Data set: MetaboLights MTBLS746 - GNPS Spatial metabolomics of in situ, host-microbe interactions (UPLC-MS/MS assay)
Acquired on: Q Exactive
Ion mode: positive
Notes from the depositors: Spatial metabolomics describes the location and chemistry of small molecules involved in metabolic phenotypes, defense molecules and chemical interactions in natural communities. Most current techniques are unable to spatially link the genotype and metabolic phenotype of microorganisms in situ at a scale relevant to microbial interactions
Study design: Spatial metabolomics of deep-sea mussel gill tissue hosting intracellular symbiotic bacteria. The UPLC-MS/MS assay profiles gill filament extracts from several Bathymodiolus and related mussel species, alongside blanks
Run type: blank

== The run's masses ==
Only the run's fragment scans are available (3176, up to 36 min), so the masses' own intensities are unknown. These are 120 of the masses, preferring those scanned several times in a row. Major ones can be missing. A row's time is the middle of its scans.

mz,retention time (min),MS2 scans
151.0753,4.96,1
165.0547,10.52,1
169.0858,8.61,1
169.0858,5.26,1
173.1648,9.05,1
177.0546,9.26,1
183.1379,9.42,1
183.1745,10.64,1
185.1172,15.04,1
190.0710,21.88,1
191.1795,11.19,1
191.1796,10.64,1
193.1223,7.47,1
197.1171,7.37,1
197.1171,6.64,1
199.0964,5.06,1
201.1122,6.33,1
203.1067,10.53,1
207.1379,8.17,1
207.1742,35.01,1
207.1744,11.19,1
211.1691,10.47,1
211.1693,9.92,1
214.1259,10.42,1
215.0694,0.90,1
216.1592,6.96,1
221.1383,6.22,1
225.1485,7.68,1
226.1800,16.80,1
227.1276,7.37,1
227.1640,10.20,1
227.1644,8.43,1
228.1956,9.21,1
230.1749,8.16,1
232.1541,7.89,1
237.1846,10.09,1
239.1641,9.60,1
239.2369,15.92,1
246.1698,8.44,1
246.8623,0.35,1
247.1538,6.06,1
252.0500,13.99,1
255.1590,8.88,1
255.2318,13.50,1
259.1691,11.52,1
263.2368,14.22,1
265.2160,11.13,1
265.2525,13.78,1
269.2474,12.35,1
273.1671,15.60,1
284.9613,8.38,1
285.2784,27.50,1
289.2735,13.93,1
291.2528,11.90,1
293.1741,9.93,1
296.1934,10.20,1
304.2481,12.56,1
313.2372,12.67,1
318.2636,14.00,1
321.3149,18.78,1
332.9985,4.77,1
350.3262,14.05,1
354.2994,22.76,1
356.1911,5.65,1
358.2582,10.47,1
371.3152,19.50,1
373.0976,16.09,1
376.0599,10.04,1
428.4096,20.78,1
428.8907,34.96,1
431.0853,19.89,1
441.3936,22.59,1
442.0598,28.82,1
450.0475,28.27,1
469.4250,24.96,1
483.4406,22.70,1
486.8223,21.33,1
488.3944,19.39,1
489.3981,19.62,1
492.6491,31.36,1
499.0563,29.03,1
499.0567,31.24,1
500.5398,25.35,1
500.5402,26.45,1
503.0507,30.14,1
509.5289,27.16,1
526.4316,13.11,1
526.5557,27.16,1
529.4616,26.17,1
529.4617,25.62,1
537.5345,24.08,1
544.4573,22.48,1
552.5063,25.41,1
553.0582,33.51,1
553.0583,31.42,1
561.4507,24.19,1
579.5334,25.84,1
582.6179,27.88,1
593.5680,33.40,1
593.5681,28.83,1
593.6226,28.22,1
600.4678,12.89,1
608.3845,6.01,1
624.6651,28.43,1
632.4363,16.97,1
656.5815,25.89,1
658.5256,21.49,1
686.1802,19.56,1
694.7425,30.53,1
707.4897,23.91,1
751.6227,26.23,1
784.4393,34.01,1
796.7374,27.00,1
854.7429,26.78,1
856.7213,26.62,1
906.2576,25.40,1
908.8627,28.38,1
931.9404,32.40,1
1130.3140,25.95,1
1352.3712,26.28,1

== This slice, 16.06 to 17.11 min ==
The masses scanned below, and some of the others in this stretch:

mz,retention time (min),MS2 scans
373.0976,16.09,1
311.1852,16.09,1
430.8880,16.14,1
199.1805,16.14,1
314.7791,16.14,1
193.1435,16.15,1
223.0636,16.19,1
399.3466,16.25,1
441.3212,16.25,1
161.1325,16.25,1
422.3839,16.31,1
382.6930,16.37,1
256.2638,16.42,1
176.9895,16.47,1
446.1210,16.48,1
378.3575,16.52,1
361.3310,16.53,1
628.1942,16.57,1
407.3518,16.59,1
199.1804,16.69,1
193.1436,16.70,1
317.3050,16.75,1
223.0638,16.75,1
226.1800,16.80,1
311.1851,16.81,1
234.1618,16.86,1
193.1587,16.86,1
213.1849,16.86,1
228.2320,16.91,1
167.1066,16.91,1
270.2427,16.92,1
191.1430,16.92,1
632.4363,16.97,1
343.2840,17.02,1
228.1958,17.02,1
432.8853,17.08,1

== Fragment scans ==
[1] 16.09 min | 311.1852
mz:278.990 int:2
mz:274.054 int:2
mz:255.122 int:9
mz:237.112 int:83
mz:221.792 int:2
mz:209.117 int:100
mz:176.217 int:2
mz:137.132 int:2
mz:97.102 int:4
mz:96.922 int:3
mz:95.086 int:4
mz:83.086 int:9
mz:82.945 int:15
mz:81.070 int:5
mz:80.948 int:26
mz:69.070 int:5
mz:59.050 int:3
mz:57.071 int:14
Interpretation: Ion formula probably C17H27O5+. This spectrum alone may not be enough to confirm it. Estimated probability 0.57.
Annotated peaks: 255.122 C13H19O5+ (loss of C4H8); 237.112 C13H17O4+ (loss of C4H10O); 209.117 C12H17O3+; 95.086 C7H11+; 83.086 C6H11+; 81.070 C6H9+; 69.070 C5H9+; 57.071 C4H9+

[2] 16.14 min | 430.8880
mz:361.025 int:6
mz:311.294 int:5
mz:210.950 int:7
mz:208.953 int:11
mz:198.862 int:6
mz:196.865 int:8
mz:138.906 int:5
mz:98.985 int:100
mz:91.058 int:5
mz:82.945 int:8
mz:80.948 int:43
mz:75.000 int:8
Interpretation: Likely inorganic or metal-containing ion. Estimated probability 0.80.

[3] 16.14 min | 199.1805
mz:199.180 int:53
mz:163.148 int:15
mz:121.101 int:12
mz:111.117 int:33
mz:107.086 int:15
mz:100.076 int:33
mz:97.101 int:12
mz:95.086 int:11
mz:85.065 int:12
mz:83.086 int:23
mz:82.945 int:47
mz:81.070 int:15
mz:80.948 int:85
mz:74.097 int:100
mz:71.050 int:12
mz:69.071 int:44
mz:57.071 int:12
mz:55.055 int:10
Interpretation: Ion formula probably C11H23N2O+. This spectrum alone may not be enough to confirm it. Estimated probability 0.81.
Chance of each structure for C11H22N2O [M+H]+: 3-cyclohexyl-1,1-diethylurea, CCN(CC)C(=O)NC1CCCCC1 0.10; other 0.90
Annotated peaks: 199.180 C11H23N2O+ precursor; 121.101 C9H13+; 111.117 C8H15+ (loss of C3H8N2O); 107.086 C8H11+; 100.076 C5H10NO+ (loss of C6H13N); 97.101 C7H13+; 95.086 C7H11+; 85.065 C5H9O+; 83.086 C6H11+; 81.070 C6H9+; 74.097 C4H12N+; 71.050 C4H7O+; 69.071 C5H9+; 57.071 C4H9+; 55.055 C4H7+

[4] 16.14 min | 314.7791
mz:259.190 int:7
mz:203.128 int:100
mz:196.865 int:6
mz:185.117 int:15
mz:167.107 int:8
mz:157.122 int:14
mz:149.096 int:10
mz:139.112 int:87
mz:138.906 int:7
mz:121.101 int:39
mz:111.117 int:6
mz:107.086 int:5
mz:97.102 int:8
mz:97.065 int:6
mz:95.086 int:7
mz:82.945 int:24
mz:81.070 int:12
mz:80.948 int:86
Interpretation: Low-mass fragments fit 111.117 C8H15+, 107.086 C8H11+, 97.102 C7H13+, 97.065 C6H9O+, 95.086 C7H11+, 81.070 C6H9+.

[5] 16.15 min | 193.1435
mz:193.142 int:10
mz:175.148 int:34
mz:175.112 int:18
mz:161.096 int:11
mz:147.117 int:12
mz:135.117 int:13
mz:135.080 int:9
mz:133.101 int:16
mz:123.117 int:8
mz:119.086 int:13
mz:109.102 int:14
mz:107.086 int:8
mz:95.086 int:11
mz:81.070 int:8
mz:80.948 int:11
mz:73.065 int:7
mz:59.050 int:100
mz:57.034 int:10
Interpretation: Ion formula probably C9H21O4+.

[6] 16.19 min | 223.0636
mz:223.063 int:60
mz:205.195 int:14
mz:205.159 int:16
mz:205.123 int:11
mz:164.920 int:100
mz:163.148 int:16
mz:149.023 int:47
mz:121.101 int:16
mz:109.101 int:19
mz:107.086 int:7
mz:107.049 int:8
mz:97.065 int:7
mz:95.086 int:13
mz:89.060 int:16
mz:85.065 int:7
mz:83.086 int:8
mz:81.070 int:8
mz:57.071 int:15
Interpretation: Low-mass fragments fit 107.086 C8H11+, 107.049 C7H7O+, 97.065 C6H9O+, 95.086 C7H11+, 89.060 C4H9O2+, 85.065 C5H9O+, 83.086 C6H11+, 81.070 C6H9+, 57.071 C4H9+.

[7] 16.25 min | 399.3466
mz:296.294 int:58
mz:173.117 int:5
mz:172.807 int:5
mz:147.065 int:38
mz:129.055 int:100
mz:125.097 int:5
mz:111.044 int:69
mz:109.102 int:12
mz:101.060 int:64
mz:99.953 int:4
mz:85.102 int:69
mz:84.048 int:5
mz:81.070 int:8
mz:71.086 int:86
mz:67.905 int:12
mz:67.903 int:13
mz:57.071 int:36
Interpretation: Ion C24H47O4+, likely [M+H]+ of C24H46O4; structure open. Estimated probability 0.98. Likely class: Fatty Acyls.
Chance of each structure for C24H46O4 [M+H]+: bis(7-methyloctyl) hexanedioate, CC(C)CCCCCCOC(=O)CCCCC(=O)OCCCCCCC(C)C 0.16; dinonyl hexanedioate, CCCCCCCCCOC(=O)CCCCC(=O)OCCCCCCCCC 0.03; other 0.81
Annotated peaks: 173.117 C9H17O3+; 147.065 C6H11O4+; 129.055 C6H9O3+; 125.097 C8H13O+; 111.044 C6H7O2+; 109.102 C8H13+; 101.060 C5H9O2+; 85.102 C6H13+; 81.070 C6H9+; 71.086 C5H11+; 57.071 C4H9+

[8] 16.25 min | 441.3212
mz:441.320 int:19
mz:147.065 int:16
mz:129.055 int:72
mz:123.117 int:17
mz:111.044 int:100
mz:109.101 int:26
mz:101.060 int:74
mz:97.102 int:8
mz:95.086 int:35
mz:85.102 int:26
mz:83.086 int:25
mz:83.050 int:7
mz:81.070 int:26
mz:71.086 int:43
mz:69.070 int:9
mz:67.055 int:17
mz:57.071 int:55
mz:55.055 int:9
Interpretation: Ion formula probably C25H45O6+.
Annotated peaks: 441.320 C25H45O6+ precursor; 147.065 C6H11O4+; 129.055 C6H9O3+; 123.117 C9H15+; 111.044 C6H7O2+; 109.101 C8H13+; 101.060 C5H9O2+; 97.102 C7H13+; 95.086 C7H11+; 85.102 C6H13+; 83.086 C6H11+; 83.050 C5H7O+; 81.070 C6H9+; 71.086 C5H11+; 69.070 C5H9+; 67.055 C5H7+; 57.071 C4H9+; 55.055 C4H7+

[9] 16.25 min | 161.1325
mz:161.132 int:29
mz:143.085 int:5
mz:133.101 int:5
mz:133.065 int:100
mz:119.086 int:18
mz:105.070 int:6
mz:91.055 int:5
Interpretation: Ion formula C12H17+; adduct and structure open.

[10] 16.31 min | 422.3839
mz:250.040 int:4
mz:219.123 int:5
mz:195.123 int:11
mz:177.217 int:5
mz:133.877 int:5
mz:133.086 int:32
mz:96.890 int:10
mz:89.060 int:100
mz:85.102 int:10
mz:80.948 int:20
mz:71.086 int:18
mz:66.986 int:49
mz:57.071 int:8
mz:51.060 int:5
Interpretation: Ion formula probably C23H52NO5+. This spectrum alone may not be enough to confirm it. Estimated probability 0.56.
Chance of each structure for C23H48O5 [M+NH4]+: 2-[2-[2-(2-pentadecoxyethoxy)ethoxy]ethoxy]ethanol, CCCCCCCCCCCCCCCOCCOCCOCCOCCO 0.26; other 0.74
Annotated peaks: 195.123 C8H19O5+; 85.102 C6H13+; 71.086 C5H11+; 57.071 C4H9+

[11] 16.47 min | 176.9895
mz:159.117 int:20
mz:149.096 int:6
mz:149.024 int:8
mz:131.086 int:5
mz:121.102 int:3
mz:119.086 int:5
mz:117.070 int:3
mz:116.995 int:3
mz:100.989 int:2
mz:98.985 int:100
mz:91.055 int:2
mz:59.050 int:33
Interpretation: Unassigned.

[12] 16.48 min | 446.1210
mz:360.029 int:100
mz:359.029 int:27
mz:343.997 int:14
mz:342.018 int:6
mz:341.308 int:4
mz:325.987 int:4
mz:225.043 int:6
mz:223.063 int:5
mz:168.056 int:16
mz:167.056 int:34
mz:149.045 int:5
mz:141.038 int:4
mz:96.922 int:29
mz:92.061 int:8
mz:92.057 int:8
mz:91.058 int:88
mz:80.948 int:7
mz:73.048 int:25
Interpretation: Likely siloxane background ion. Estimated probability 0.95.

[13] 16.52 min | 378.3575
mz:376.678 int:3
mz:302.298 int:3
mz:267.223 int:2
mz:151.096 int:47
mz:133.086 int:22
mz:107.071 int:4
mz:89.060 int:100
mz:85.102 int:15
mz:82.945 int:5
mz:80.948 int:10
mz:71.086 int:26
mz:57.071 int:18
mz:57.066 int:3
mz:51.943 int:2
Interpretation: Tentatively 2-[2-(2-pentadecoxyethoxy)ethoxy]ethanol, CCCCCCCCCCCCCCCOCCOCCOCCO or a related isomer (C21H44O4, [M+NH4]+). Estimated probability 0.62. Likely class: Organooxygen compounds.
Annotated peaks: 151.096 C6H15O4+; 85.102 C6H13+; 71.086 C5H11+; 57.071 C4H9+

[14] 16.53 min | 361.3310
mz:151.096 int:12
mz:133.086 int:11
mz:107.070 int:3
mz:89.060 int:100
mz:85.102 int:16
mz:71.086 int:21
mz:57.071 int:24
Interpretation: Elutes with scan 13, and together they fit one molecule, C21H44O4, as [M+NH4]+ there and [M+H]+ here. Tentatively 2-[2-(2-pentadecoxyethoxy)ethoxy]ethanol, CCCCCCCCCCCCCCCOCCOCCOCCO or a related isomer (C21H44O4, [M+H]+). Estimated probability 0.66. Likely class: Organooxygen compounds.
Annotated peaks: 151.096 C6H15O4+; 85.102 C6H13+; 71.086 C5H11+; 57.071 C4H9+

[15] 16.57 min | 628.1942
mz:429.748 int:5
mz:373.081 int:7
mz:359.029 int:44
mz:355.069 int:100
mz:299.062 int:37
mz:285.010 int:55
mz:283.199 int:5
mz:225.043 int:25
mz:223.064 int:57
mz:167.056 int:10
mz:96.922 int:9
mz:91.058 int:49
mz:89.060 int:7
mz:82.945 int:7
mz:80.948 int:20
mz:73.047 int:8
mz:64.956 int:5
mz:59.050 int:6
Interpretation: Likely siloxane background ion. Estimated probability 0.95.

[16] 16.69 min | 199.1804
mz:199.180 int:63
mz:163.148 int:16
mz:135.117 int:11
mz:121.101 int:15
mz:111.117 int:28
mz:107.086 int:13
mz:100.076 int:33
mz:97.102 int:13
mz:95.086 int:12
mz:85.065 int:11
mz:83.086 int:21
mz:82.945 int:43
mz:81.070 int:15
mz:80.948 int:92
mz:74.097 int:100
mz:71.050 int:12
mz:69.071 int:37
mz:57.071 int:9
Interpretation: Ion formula probably C11H23N2O+. This ion alone may not settle the call. Estimated probability 0.54.
Annotated peaks: 199.180 C11H23N2O+ precursor; 135.117 C10H15+; 121.101 C9H13+; 111.117 C8H15+ (loss of C3H8N2O); 107.086 C8H11+; 100.076 C5H10NO+ (loss of C6H13N); 97.102 C7H13+; 95.086 C7H11+; 85.065 C5H9O+; 83.086 C6H11+; 81.070 C6H9+; 74.097 C4H12N+; 71.050 C4H7O+; 69.071 C5H9+; 57.071 C4H9+

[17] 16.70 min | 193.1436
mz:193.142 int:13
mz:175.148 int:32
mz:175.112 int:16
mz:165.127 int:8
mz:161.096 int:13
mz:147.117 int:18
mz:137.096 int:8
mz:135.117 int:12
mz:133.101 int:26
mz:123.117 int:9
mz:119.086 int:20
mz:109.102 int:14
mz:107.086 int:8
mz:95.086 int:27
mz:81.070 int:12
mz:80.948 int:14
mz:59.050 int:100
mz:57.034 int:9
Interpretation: Ion C9H21O4+, likely [M+H]+ of C9H20O4; structure open. Estimated probability 0.90.
Annotated peaks: 193.142 C9H21O4+ precursor; 109.102 C8H13+; 107.086 C8H11+; 95.086 C7H11+; 81.070 C6H9+; 59.050 C3H7O+; 57.034 C3H5O+

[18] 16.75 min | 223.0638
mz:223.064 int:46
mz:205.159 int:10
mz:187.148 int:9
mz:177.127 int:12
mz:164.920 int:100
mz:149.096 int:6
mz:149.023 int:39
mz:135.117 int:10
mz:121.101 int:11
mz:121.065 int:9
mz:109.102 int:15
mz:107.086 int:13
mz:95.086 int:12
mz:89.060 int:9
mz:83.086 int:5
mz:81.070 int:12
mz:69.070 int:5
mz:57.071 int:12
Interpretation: Low-mass fragments fit 121.065 C8H9O+, 107.086 C8H11+, 95.086 C7H11+, 89.060 C4H9O2+, 81.070 C6H9+, 69.070 C5H9+, 57.071 C4H9+.

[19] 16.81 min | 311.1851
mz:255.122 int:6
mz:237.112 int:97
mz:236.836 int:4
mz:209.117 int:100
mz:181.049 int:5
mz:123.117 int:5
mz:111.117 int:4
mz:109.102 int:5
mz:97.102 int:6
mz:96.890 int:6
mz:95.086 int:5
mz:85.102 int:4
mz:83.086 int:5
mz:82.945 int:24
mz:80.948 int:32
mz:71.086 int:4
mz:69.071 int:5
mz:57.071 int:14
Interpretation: Ion formula probably C17H27O5+. Estimated probability 0.71.
Annotated peaks: 237.112 C13H17O4+ (loss of C4H10O); 209.117 C12H17O3+; 181.049 C9H9O4+; 123.117 C9H15+; 109.102 C8H13+; 97.102 C7H13+; 95.086 C7H11+; 83.086 C6H11+; 71.086 C5H11+; 69.071 C5H9+; 57.071 C4H9+

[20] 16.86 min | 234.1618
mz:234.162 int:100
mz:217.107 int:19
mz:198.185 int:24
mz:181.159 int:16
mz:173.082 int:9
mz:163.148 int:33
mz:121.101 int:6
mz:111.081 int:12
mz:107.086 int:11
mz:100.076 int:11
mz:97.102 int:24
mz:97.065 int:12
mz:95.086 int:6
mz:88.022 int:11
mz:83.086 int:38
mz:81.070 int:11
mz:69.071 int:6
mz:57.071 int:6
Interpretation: Tentatively 12-chlorododecanamide, NC(=O)CCCCCCCCCCCCl or a related isomer (C12H24ClNO, [M+H]+). Estimated probability 0.50.
Chance of each structure for C12H24ClNO [M+H]+: 12-chlorododecanamide, NC(=O)CCCCCCCCCCCCl 0.38; other 0.62
Annotated peaks: 234.162 C12H25ClNO+ precursor; 198.185 C12H24NO+ (loss of HCl); 121.101 C9H13+; 111.081 C7H11O+; 107.086 C8H11+; 100.076 C5H10NO+; 97.102 C7H13+; 97.065 C6H9O+; 95.086 C7H11+; 83.086 C6H11+; 81.070 C6H9+; 69.071 C5H9+; 57.071 C4H9+

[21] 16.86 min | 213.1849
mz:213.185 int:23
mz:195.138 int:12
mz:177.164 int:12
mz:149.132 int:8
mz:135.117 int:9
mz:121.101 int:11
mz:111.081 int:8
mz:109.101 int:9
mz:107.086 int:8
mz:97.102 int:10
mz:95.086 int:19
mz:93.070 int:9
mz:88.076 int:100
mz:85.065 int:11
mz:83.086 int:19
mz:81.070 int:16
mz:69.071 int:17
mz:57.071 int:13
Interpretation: Ion formula C13H25O2+; adduct and structure open.

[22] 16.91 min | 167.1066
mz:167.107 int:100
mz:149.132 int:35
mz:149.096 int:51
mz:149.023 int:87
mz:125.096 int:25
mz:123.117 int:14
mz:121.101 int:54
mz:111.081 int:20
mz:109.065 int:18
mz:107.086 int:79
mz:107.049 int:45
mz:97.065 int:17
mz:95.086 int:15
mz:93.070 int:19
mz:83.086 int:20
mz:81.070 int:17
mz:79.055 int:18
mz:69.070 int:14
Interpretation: Ion C10H15O2+, likely [M+H]+ of C10H14O2; structure open. Estimated probability 0.78.
Annotated peaks: 167.107 C10H15O2+ precursor; 149.096 C10H13O+ (loss of H2O); 125.096 C8H13O+ (loss of C2H2O); 123.117 C9H15+ (loss of CO2); 121.101 C9H13+ (loss of CH2O2); 111.081 C7H11O+ (loss of C3H4O); 109.065 C7H9O+ (loss of C3H6O); 107.086 C8H11+ (loss of C2H4O2); 107.049 C7H7O+ (loss of C3H8O); 97.065 C6H9O+ (loss of C4H6O); 95.086 C7H11+ (loss of C3H4O2); 93.070 C7H9+ (loss of C3H6O2); 83.086 C6H11+ (loss of C4H4O2); 81.070 C6H9+ (loss of C4H6O2); 79.055 C6H7+ (loss of C4H8O2); 69.070 C5H9+ (loss of C5H6O2)

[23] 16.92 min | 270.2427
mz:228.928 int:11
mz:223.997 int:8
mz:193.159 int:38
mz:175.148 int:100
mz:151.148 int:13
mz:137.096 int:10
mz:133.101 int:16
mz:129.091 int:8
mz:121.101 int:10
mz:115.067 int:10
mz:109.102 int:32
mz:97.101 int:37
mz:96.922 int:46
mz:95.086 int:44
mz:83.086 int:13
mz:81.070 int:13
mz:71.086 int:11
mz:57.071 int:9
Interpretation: Ion formula C16H32NO2+; adduct and structure open. Estimated probability 0.98.
Annotated peaks: 193.159 C13H21O+; 175.148 C13H19+; 151.148 C11H19+; 137.096 C9H13O+; 133.101 C10H13+; 129.091 C7H13O2+; 121.101 C9H13+; 109.102 C8H13+; 97.101 C7H13+; 95.086 C7H11+; 83.086 C6H11+; 81.070 C6H9+; 71.086 C5H11+; 57.071 C4H9+

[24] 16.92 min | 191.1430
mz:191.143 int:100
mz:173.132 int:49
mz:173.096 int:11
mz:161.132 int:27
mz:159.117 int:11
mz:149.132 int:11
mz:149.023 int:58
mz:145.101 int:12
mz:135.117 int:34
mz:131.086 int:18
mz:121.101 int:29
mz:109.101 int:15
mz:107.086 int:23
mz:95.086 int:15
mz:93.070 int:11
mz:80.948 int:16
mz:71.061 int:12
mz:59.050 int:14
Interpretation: Ion formula C13H19O+; adduct and structure open. Estimated probability 1.00.
Annotated peaks: 191.143 C13H19O+ precursor; 173.132 C13H17+ (loss of H2O); 161.132 C12H17+ (loss of CH2O); 159.117 C12H15+ (loss of CH4O); 149.132 C11H17+ (loss of C2H2O); 145.101 C11H13+ (loss of C2H6O); 135.117 C10H15+ (loss of C3H4O); 131.086 C10H11+ (loss of C3H8O); 121.101 C9H13+ (loss of C4H6O); 109.101 C8H13+ (loss of C5H6O); 107.086 C8H11+ (loss of C5H8O); 95.086 C7H11+ (loss of C6H8O); 93.070 C7H9+ (loss of C6H10O); 59.050 C3H7O+

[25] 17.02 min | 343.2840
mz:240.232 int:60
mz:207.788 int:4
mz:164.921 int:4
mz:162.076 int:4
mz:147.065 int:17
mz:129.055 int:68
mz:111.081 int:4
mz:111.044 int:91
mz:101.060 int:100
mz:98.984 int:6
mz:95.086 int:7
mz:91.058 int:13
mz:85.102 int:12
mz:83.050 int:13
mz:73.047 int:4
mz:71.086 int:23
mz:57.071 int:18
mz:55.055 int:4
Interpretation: Ion C20H39O4+, likely [M+H]+ of C20H38O4; structure open. Estimated probability 0.95. Likely class: Fatty Acyls.
Chance of each structure for C20H38O4 [M+H]+: 6-oxo-6-tetradecoxyhexanoic acid, CCCCCCCCCCCCCCOC(=O)CCCCC(=O)O 0.45; 6-(12-methyltridecoxy)-6-oxohexanoic acid, CC(C)CCCCCCCCCCCOC(=O)CCCCC(=O)O 0.05; other 0.50
Annotated peaks: 147.065 C6H11O4+; 129.055 C6H9O3+; 111.081 C7H11O+; 111.044 C6H7O2+; 101.060 C5H9O2+; 95.086 C7H11+; 85.102 C6H13+; 83.050 C5H7O+; 71.086 C5H11+; 57.071 C4H9+; 55.055 C4H7+

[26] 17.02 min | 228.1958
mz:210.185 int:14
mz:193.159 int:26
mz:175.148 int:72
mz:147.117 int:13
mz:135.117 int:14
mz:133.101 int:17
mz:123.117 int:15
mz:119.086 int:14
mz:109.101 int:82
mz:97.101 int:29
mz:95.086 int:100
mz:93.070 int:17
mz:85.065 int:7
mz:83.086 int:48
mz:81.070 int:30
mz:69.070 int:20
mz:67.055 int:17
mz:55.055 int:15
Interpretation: Ion formula C13H26NO2+; adduct and structure open. Estimated probability 1.00. Likely class: Fatty Acyls.
Annotated peaks: 210.185 C13H24NO+ (loss of H2O); 193.159 C13H21O+ (loss of H2O + NH3); 175.148 C13H19+ (loss of 2 H2O + NH3); 147.117 C11H15+; 135.117 C10H15+; 133.101 C10H13+; 123.117 C9H15+; 119.086 C9H11+; 109.101 C8H13+; 97.101 C7H13+; 95.086 C7H11+; 93.070 C7H9+; 85.065 C5H9O+; 83.086 C6H11+; 81.070 C6H9+; 69.070 C5H9+; 67.055 C5H7+; 55.055 C4H7+

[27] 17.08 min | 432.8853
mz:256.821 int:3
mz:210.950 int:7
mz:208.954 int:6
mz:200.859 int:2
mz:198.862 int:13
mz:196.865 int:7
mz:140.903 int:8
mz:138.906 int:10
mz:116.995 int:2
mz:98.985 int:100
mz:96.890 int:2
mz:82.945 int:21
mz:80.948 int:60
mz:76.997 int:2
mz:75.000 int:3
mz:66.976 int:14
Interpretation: Likely inorganic or metal-containing ion. Estimated probability 0.80.

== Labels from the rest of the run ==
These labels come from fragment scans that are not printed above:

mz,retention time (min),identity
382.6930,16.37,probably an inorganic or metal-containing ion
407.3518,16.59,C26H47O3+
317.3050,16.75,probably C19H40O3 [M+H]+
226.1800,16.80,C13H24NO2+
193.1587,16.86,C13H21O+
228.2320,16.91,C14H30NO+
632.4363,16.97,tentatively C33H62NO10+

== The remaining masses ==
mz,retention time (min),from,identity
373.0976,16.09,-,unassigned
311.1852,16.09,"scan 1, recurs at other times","tentatively C17H27O5+ (perhaps background, or a peak's tail)"
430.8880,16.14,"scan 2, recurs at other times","probably an inorganic or metal-containing ion (perhaps background, or a peak's tail)"
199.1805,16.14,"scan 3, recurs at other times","tentatively C11H23N2O+ (perhaps background, or a peak's tail)"
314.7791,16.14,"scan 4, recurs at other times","unassigned (perhaps background, or a peak's tail)"
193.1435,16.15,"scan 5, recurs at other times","tentatively C9H21O4+ (perhaps background, or a peak's tail)"
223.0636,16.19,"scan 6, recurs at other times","unassigned (perhaps background, or a peak's tail)"
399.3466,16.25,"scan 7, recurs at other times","probably C24H46O4 [M+H]+ (perhaps background, or a peak's tail)"
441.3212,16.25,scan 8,tentatively C25H45O6+
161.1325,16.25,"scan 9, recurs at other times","probably C12H17+ (perhaps background, or a peak's tail)"
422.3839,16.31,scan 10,tentatively C23H52NO5+
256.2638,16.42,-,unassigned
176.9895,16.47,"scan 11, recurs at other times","unassigned (perhaps background, or a peak's tail)"
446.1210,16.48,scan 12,probably a siloxane background ion
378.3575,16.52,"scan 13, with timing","probably [M+NH4]+ of the molecule that gives 361.3310 (tentatively 2-[2-(2-pentadecoxyethoxy)ethoxy]ethanol or an isomer), usually a lab contaminant"
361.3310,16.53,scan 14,"tentatively 2-[2-(2-pentadecoxyethoxy)ethoxy]ethanol or an isomer, C21H44O4 [M+H]+, usually a lab contaminant"
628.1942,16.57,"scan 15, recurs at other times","probably a siloxane background ion (perhaps background, or a peak's tail)"
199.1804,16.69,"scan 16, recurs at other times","tentatively C11H23N2O+ (perhaps background, or a peak's tail)"
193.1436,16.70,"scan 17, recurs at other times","probably C9H20O4 [M+H]+ (perhaps background, or a peak's tail)"
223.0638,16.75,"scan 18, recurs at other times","unassigned (perhaps background, or a peak's tail)"
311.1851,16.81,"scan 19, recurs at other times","tentatively C17H27O5+ (perhaps background, or a peak's tail)"
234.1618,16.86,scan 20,"tentatively 12-chlorododecanamide or an isomer, C12H24ClNO [M+H]+"
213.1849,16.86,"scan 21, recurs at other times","probably C13H25O2+ (perhaps background, or a peak's tail)"
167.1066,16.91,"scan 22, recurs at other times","probably C10H14O2 [M+H]+ (perhaps background, or a peak's tail)"
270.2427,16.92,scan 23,C16H32NO2+
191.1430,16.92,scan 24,C13H19O+
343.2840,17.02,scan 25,probably C20H38O4 [M+H]+
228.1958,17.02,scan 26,C13H26NO2+
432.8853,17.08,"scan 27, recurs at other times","probably an inorganic or metal-containing ion (perhaps background, or a peak's tail)"

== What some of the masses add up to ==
- At 16.53 min, 2 masses probably come from one molecule, tentatively 2-[2-(2-pentadecoxyethoxy)ethoxy]ethanol or an isomer (C21H44O4), usually a lab contaminant: 361.3310 [M+H]+ and 378.3575 [M+NH4]+.